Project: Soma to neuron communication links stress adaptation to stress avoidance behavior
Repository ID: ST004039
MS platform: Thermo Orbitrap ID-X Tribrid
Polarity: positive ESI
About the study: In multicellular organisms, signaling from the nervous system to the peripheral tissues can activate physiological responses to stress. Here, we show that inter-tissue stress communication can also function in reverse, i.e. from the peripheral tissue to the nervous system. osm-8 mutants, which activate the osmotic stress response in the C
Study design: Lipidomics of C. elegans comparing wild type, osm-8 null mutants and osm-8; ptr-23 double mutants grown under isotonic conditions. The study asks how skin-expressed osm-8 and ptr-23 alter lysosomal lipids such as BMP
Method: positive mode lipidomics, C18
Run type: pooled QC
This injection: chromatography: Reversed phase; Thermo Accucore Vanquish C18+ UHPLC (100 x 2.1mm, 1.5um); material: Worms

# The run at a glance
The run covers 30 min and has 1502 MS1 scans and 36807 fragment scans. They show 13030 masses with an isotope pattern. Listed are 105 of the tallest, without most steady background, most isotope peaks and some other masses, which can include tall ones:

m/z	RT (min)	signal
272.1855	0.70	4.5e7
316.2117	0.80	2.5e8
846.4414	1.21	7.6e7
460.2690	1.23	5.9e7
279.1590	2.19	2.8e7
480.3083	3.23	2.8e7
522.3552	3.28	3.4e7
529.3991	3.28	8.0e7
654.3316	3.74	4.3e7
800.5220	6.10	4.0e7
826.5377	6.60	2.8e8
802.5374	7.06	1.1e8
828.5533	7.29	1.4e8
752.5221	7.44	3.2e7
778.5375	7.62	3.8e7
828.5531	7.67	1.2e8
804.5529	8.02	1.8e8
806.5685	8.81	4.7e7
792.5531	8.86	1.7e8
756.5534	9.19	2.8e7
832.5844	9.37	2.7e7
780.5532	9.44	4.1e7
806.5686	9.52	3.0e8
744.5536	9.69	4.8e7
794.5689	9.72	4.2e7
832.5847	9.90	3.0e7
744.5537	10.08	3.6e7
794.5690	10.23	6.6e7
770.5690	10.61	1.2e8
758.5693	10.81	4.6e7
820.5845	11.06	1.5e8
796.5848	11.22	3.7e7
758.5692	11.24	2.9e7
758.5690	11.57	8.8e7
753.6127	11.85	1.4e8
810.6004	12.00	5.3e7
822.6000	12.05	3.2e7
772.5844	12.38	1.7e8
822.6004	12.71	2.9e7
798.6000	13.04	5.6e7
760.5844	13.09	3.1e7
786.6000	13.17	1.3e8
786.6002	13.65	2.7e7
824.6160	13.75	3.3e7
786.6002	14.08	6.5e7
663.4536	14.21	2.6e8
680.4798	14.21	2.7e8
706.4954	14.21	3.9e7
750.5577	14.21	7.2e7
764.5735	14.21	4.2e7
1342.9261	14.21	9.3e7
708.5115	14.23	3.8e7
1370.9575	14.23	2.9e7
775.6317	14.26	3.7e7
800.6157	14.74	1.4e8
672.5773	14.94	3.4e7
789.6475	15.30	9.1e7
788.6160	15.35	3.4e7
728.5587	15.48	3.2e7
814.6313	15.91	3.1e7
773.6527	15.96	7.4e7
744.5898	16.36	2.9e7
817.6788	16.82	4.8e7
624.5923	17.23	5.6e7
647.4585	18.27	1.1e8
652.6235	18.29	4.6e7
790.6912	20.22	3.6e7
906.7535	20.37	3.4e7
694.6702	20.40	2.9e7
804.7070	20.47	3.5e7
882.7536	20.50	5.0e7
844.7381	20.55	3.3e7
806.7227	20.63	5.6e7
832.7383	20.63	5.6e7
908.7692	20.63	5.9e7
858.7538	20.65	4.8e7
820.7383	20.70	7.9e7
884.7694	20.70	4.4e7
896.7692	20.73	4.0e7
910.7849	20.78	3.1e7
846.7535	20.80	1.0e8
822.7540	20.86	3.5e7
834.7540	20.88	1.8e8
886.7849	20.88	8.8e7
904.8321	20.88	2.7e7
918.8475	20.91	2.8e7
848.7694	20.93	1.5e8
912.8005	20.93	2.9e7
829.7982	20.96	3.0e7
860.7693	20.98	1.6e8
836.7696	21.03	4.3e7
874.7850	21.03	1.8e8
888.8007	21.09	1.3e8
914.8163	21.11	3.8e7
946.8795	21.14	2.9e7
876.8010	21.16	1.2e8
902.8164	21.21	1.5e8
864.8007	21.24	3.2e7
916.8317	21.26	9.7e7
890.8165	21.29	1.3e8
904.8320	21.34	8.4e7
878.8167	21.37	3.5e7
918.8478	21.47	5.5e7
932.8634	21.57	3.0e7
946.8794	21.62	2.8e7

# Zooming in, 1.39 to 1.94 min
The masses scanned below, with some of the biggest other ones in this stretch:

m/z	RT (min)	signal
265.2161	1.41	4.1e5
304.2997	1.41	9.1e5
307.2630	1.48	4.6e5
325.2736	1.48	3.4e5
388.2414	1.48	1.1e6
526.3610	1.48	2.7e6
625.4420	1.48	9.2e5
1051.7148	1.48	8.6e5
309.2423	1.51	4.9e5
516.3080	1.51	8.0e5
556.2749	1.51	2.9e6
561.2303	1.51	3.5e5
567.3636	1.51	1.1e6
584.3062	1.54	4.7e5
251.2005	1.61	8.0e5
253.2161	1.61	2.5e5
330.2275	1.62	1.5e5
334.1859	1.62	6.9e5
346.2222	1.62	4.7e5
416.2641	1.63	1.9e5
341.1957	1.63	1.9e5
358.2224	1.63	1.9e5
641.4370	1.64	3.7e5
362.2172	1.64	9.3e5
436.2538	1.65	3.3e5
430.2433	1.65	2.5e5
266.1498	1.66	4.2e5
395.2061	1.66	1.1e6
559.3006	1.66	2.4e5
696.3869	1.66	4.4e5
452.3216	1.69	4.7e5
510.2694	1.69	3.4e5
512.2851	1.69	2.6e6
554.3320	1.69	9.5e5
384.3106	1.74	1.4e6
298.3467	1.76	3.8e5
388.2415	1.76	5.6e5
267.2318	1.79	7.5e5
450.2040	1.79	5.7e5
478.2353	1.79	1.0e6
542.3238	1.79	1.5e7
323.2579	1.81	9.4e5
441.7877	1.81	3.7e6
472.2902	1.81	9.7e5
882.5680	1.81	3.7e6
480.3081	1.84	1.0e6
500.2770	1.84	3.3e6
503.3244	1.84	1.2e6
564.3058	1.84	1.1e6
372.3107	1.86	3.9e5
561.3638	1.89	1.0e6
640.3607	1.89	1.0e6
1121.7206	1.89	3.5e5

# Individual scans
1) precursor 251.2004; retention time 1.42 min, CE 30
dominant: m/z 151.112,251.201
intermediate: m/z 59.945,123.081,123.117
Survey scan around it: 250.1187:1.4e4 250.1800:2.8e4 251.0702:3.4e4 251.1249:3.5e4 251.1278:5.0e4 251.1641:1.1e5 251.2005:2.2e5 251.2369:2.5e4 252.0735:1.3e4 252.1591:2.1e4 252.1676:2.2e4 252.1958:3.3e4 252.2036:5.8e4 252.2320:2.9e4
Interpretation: Ion formula C16H27O2+; adduct and structure open.
Peak formulas, by exact mass:
  251.201 C16H27O2+ (precursor)
  151.112 C10H15O+
  123.117 C9H15+
  123.081 C8H11O+
Structure candidates for C16H26O2 [M+H]+, most likely first:
  CCCC(C)C1=C(C(C)C)C(=O)CC1(C)C(C)=O, p=0.13
  (4,4,8-trimethyl-2-tricyclo[6.3.1.01,5]dodecanyl) formate, CC12CCCC3(C1)C(OC=O)CC(C)(C)C3CC2, p=0.09
  C=C(C)C(O)CCCC1(C)C2(O)CC3C(C2)C31C (in silico), p=0.05
  none of these, p=0.73

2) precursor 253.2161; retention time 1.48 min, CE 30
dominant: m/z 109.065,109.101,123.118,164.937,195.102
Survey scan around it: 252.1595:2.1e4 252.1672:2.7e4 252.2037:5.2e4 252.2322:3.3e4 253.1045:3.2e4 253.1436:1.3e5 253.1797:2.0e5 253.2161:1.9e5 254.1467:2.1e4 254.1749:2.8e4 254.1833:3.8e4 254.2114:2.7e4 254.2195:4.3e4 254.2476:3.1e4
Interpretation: Ion formula C16H29O2+; adduct and structure open.
Peak formulas, by exact mass:
  123.118 C9H15+
  109.101 C8H13+
  109.065 C7H9O+

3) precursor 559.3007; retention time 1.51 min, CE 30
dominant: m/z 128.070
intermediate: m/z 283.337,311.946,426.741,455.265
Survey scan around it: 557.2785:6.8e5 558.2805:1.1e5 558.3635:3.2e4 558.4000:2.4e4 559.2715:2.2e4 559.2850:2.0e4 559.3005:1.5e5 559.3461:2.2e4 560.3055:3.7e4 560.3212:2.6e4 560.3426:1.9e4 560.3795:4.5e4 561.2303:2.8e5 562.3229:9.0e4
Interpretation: By mass alone: 128.070 C6H10NO2+. Candidate ion formulas, none certain: C30H43N2O8+, score 0.15.

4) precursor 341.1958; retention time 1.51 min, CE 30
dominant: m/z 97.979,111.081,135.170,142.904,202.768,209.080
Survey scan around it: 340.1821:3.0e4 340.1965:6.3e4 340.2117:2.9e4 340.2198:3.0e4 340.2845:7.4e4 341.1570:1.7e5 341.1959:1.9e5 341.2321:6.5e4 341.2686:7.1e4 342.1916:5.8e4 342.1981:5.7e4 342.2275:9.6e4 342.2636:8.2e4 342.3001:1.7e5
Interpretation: Tentative composition C18H29O6+. A better scan would help confirm this. Some main peaks are unassigned, so the spectrum may be mixed. The spectrum may be mixed.

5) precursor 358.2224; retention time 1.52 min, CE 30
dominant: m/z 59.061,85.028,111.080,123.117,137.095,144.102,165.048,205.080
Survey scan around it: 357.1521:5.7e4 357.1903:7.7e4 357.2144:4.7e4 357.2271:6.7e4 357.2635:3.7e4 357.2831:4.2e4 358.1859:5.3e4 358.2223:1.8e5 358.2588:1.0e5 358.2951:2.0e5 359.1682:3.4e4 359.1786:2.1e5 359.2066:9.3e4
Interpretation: Tentative composition C18H32NO6+. A better scan would help confirm this. The spectrum may be mixed.
Peak formulas, by exact mass:
  144.102 C7H14NO2+
  137.095 C9H13O+
  123.117 C9H15+
  111.080 C7H11O+
  85.028 C4H5O2+

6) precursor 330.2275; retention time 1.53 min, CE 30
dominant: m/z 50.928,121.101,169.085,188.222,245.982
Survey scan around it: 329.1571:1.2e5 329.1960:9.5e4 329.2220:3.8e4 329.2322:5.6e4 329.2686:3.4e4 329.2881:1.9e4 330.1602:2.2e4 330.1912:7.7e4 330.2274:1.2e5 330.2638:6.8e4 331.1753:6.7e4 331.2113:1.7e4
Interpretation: Ion formula C17H32NO5+; adduct and structure open. A better scan would help confirm this. The spectrum may be mixed.

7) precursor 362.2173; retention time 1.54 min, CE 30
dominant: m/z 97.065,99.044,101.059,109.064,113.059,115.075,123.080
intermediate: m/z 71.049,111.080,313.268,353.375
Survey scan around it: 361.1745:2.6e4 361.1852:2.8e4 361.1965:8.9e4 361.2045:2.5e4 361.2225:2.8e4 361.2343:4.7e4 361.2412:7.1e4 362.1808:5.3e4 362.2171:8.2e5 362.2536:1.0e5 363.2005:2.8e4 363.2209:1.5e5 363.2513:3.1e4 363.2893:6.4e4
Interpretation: Ion formula C17H32NO7+; adduct and structure open.
Peak formulas, by exact mass:
  123.080 C8H11O+
  115.075 C6H11O2+
  113.059 C6H9O2+
  111.080 C7H11O+
  109.064 C7H9O+
  101.059 C5H9O2+
  99.044 C5H7O2+
  97.065 C6H9O+
  71.049 C4H7O+

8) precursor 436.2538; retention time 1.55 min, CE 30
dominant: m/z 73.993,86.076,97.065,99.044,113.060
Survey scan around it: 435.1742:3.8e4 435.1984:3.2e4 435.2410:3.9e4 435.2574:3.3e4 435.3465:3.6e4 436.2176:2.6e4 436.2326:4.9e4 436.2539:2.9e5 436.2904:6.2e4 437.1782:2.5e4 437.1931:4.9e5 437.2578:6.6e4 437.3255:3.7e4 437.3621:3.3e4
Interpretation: Tentative composition C20H38NO9+. This spectrum alone may not be enough to confirm it.
Peak formulas, by exact mass:
  113.060 C6H9O2+
  99.044 C5H7O2+
  97.065 C6H9O+

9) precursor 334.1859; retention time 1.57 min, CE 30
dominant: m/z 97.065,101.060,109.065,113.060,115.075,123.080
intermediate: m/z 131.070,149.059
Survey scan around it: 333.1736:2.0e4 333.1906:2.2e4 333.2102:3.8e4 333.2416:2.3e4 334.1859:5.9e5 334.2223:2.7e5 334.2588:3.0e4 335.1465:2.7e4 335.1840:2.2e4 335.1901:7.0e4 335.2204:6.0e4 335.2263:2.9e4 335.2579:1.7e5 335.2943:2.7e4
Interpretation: Ion formula C15H28NO7+; adduct and structure open.
Peak formulas, by exact mass:
  149.059 C9H9O2+
  131.070 C6H11O3+
  123.080 C8H11O+
  115.075 C6H11O2+
  113.060 C6H9O2+
  109.065 C7H9O+
  101.060 C5H9O2+
  97.065 C6H9O+

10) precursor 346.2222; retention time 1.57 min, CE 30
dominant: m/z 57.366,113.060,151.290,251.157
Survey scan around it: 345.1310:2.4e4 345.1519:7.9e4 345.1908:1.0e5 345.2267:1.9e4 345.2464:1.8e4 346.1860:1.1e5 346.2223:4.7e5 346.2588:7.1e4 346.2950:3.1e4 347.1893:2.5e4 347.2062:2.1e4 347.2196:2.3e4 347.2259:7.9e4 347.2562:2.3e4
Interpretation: Tentative composition C17H32NO6+. A better scan would help confirm this. Some main peaks are unassigned, so the spectrum may be mixed.

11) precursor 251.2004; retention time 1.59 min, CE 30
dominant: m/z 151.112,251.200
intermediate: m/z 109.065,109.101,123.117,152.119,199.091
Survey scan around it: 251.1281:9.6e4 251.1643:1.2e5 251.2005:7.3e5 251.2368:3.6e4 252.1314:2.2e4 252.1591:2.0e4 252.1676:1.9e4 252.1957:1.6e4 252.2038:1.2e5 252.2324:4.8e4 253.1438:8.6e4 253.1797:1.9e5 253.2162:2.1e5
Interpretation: Ion formula C16H27O2+; adduct and structure open.
Peak formulas, by exact mass:
  251.200 C16H27O2+ (precursor)
  151.112 C10H15O+
  123.117 C9H15+
  109.101 C8H13+
  109.065 C7H9O+

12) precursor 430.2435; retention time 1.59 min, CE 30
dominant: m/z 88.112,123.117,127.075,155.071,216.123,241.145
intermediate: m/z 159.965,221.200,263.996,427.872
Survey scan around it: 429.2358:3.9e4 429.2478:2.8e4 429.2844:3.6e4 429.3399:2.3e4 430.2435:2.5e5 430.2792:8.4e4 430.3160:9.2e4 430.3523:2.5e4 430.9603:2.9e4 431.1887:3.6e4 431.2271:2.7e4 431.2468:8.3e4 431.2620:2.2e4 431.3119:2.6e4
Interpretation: Tentative composition C21H36NO8+. The spectrum may be mixed.
Peak formulas, by exact mass:
  216.123 C10H18NO4+
  155.071 C8H11O3+
  127.075 C7H11O2+
  123.117 C9H15+

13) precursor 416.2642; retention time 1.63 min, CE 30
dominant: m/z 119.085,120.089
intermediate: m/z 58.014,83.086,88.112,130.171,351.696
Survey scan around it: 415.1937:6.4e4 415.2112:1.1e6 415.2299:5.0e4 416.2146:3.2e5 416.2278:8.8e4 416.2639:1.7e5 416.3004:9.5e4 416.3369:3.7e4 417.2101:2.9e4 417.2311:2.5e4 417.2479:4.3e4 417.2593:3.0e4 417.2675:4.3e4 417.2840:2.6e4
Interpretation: By mass alone: 119.085 C9H11+, 88.112 C5H14N+, 83.086 C6H11+. The spectrum may be mixed.

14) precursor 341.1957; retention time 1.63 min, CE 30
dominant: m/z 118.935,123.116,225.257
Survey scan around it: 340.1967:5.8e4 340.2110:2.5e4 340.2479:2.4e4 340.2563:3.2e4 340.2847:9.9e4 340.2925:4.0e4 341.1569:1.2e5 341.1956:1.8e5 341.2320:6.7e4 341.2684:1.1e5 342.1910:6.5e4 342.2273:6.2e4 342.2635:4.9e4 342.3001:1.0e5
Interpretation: Tentative composition C18H29O6+. A better scan would help confirm this. Some main peaks are unassigned, so the spectrum may be mixed. The spectrum may be mixed.

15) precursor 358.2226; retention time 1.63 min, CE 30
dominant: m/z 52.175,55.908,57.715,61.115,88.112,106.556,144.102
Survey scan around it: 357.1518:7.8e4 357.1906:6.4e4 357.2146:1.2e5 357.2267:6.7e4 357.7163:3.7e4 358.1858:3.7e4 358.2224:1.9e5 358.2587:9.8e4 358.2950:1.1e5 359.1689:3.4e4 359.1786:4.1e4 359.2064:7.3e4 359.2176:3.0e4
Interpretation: Tentative composition C18H32NO6+. A better scan would help confirm this. Some main peaks are unassigned, so the spectrum may be mixed. The spectrum may be mixed.

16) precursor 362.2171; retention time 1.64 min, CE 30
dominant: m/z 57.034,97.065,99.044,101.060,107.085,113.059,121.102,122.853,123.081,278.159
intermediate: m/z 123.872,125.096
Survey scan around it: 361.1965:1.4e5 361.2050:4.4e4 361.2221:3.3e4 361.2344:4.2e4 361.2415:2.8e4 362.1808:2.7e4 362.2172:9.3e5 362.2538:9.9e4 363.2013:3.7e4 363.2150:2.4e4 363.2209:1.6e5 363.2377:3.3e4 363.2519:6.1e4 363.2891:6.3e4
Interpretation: Ion formula C17H32NO7+; adduct and structure open. A better scan would help confirm this.
Peak formulas, by exact mass:
  278.159 C12H24NO6+ (C5H8O lost)
  125.096 C8H13O+
  123.081 C8H11O+
  113.059 C6H9O2+
  107.085 C8H11+
  101.060 C5H9O2+
  99.044 C5H7O2+
  97.065 C6H9O+
  57.034 C3H5O+

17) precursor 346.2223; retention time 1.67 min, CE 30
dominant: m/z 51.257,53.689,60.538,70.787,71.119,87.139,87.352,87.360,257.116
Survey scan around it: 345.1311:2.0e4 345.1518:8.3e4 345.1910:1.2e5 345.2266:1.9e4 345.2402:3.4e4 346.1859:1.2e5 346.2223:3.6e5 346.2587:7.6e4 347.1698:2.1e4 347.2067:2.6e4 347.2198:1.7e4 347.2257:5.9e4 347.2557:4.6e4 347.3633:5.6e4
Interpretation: Tentative composition C17H32NO6+. A better scan would help confirm this. Some main peaks are unassigned, so the spectrum may be mixed.

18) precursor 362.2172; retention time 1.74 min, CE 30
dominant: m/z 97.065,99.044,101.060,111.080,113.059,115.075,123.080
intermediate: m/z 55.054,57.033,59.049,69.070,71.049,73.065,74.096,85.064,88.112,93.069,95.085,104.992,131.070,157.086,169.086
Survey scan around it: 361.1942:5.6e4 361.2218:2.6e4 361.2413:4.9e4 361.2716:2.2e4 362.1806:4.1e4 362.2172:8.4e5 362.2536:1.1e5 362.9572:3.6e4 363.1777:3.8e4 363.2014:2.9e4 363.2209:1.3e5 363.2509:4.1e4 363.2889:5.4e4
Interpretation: Ion formula C17H32NO7+; adduct and structure open.
Peak formulas, by exact mass:
  169.086 C9H13O3+
  157.086 C8H13O3+
  131.070 C6H11O3+
  123.080 C8H11O+
  115.075 C6H11O2+
  113.059 C6H9O2+
  111.080 C7H11O+
  101.060 C5H9O2+
  99.044 C5H7O2+
  97.065 C6H9O+
  95.085 C7H11+
  93.069 C7H9+
  85.064 C5H9O+
  73.065 C4H9O+
  71.049 C4H7O+
  69.070 C5H9+
  59.049 C3H7O+
  57.033 C3H5O+
  55.054 C4H7+

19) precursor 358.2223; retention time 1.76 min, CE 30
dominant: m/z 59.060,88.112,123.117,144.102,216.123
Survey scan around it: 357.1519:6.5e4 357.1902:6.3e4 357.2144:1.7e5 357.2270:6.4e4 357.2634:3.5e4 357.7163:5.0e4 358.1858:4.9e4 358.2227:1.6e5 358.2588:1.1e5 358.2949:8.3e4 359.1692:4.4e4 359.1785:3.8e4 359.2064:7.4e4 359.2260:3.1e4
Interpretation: Ion formula C18H32NO6+; adduct and structure open.
Peak formulas, by exact mass:
  216.123 C10H18NO4+
  144.102 C7H14NO2+
  123.117 C9H15+
  88.112 C5H14N+

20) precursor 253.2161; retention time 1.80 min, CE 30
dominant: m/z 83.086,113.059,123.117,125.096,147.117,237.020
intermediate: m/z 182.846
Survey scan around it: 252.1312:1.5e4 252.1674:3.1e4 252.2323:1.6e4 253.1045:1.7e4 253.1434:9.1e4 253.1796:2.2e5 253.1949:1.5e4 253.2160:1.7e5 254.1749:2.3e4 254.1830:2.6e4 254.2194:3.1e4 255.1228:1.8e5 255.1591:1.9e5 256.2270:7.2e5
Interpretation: Ion formula C16H29O2+; adduct and structure open.
Peak formulas, by exact mass:
  125.096 C8H13O+
  123.117 C9H15+
  113.059 C6H9O2+
  83.086 C6H11+
Structure candidates for C16H28O2 [M+H]+, most likely first:
  9E,11-Tetradecadienyl acetate, CCC=CC=CCCCCCCCCOC(C)=O, p=0.15
  Hydnocarpic acid, O=C(O)CCCCCCCCCCC1C=CCC1, p=0.05
  none of these, p=0.80

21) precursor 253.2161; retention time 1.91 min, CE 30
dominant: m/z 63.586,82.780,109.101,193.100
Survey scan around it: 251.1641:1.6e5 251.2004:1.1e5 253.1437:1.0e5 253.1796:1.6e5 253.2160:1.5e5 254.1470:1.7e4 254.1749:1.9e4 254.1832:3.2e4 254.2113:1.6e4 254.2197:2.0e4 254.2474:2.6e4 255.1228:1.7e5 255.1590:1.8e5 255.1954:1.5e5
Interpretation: Ion formula C16H29O2+; adduct and structure open. A better scan would help confirm this. Some main peaks are unassigned, so the spectrum may be mixed. The spectrum may be mixed.

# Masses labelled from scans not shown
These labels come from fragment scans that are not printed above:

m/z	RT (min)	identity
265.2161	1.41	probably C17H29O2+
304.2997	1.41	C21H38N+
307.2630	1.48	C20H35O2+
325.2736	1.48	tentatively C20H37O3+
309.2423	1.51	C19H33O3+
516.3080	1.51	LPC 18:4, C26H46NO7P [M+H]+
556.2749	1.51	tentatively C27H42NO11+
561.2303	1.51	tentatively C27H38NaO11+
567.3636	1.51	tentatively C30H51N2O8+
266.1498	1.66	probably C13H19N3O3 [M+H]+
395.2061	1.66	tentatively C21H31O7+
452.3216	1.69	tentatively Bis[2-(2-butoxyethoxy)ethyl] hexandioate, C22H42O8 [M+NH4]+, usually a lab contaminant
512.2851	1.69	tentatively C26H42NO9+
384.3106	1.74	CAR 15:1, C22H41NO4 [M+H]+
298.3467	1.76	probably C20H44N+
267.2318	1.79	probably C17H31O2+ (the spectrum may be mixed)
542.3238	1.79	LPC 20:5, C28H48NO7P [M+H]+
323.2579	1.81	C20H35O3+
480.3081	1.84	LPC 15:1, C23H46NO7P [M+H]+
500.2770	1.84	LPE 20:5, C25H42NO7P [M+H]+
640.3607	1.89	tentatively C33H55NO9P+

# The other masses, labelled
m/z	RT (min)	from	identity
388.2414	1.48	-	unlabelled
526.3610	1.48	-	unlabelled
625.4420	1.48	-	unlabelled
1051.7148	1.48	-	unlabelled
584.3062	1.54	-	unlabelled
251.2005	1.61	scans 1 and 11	C16H27O2+
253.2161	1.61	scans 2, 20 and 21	C16H29O2+
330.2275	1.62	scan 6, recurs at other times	probably C17H32NO5+ (the spectrum may be mixed) (perhaps background, or a peak's tail)
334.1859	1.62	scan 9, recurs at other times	C15H28NO7+ (perhaps background, or a peak's tail)
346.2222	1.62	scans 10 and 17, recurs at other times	tentatively C17H32NO6+ (the spectrum may be mixed) (perhaps background, or a peak's tail)
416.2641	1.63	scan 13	unlabelled
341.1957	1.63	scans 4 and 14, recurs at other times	tentatively C18H29O6+ (the spectrum may be mixed) (perhaps background, or a peak's tail)
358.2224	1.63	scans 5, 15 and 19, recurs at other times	tentatively C18H32NO6+ (the spectrum may be mixed) (perhaps background, or a peak's tail)
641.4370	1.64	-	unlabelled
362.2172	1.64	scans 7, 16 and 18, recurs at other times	C17H32NO7+ (perhaps background, or a peak's tail)
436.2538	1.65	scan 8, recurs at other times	tentatively C20H38NO9+ (perhaps background, or a peak's tail)
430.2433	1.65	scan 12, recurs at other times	tentatively C21H36NO8+ (the spectrum may be mixed) (perhaps background, or a peak's tail)
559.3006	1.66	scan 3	unlabelled
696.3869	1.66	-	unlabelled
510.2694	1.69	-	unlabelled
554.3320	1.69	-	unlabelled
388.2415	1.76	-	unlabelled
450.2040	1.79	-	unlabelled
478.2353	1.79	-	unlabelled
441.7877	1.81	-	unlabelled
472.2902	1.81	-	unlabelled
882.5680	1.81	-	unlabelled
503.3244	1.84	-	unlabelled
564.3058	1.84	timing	probably [M+Na]+ of the molecule that gives 542.3238 (LPC 20:5)
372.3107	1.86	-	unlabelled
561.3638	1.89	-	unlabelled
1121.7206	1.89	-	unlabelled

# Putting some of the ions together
- At 1.79 min, 2 masses probably come from one molecule, LPC 20:5 (C28H48NO7P): 542.3238 [M+H]+ and 564.3058 [M+Na]+.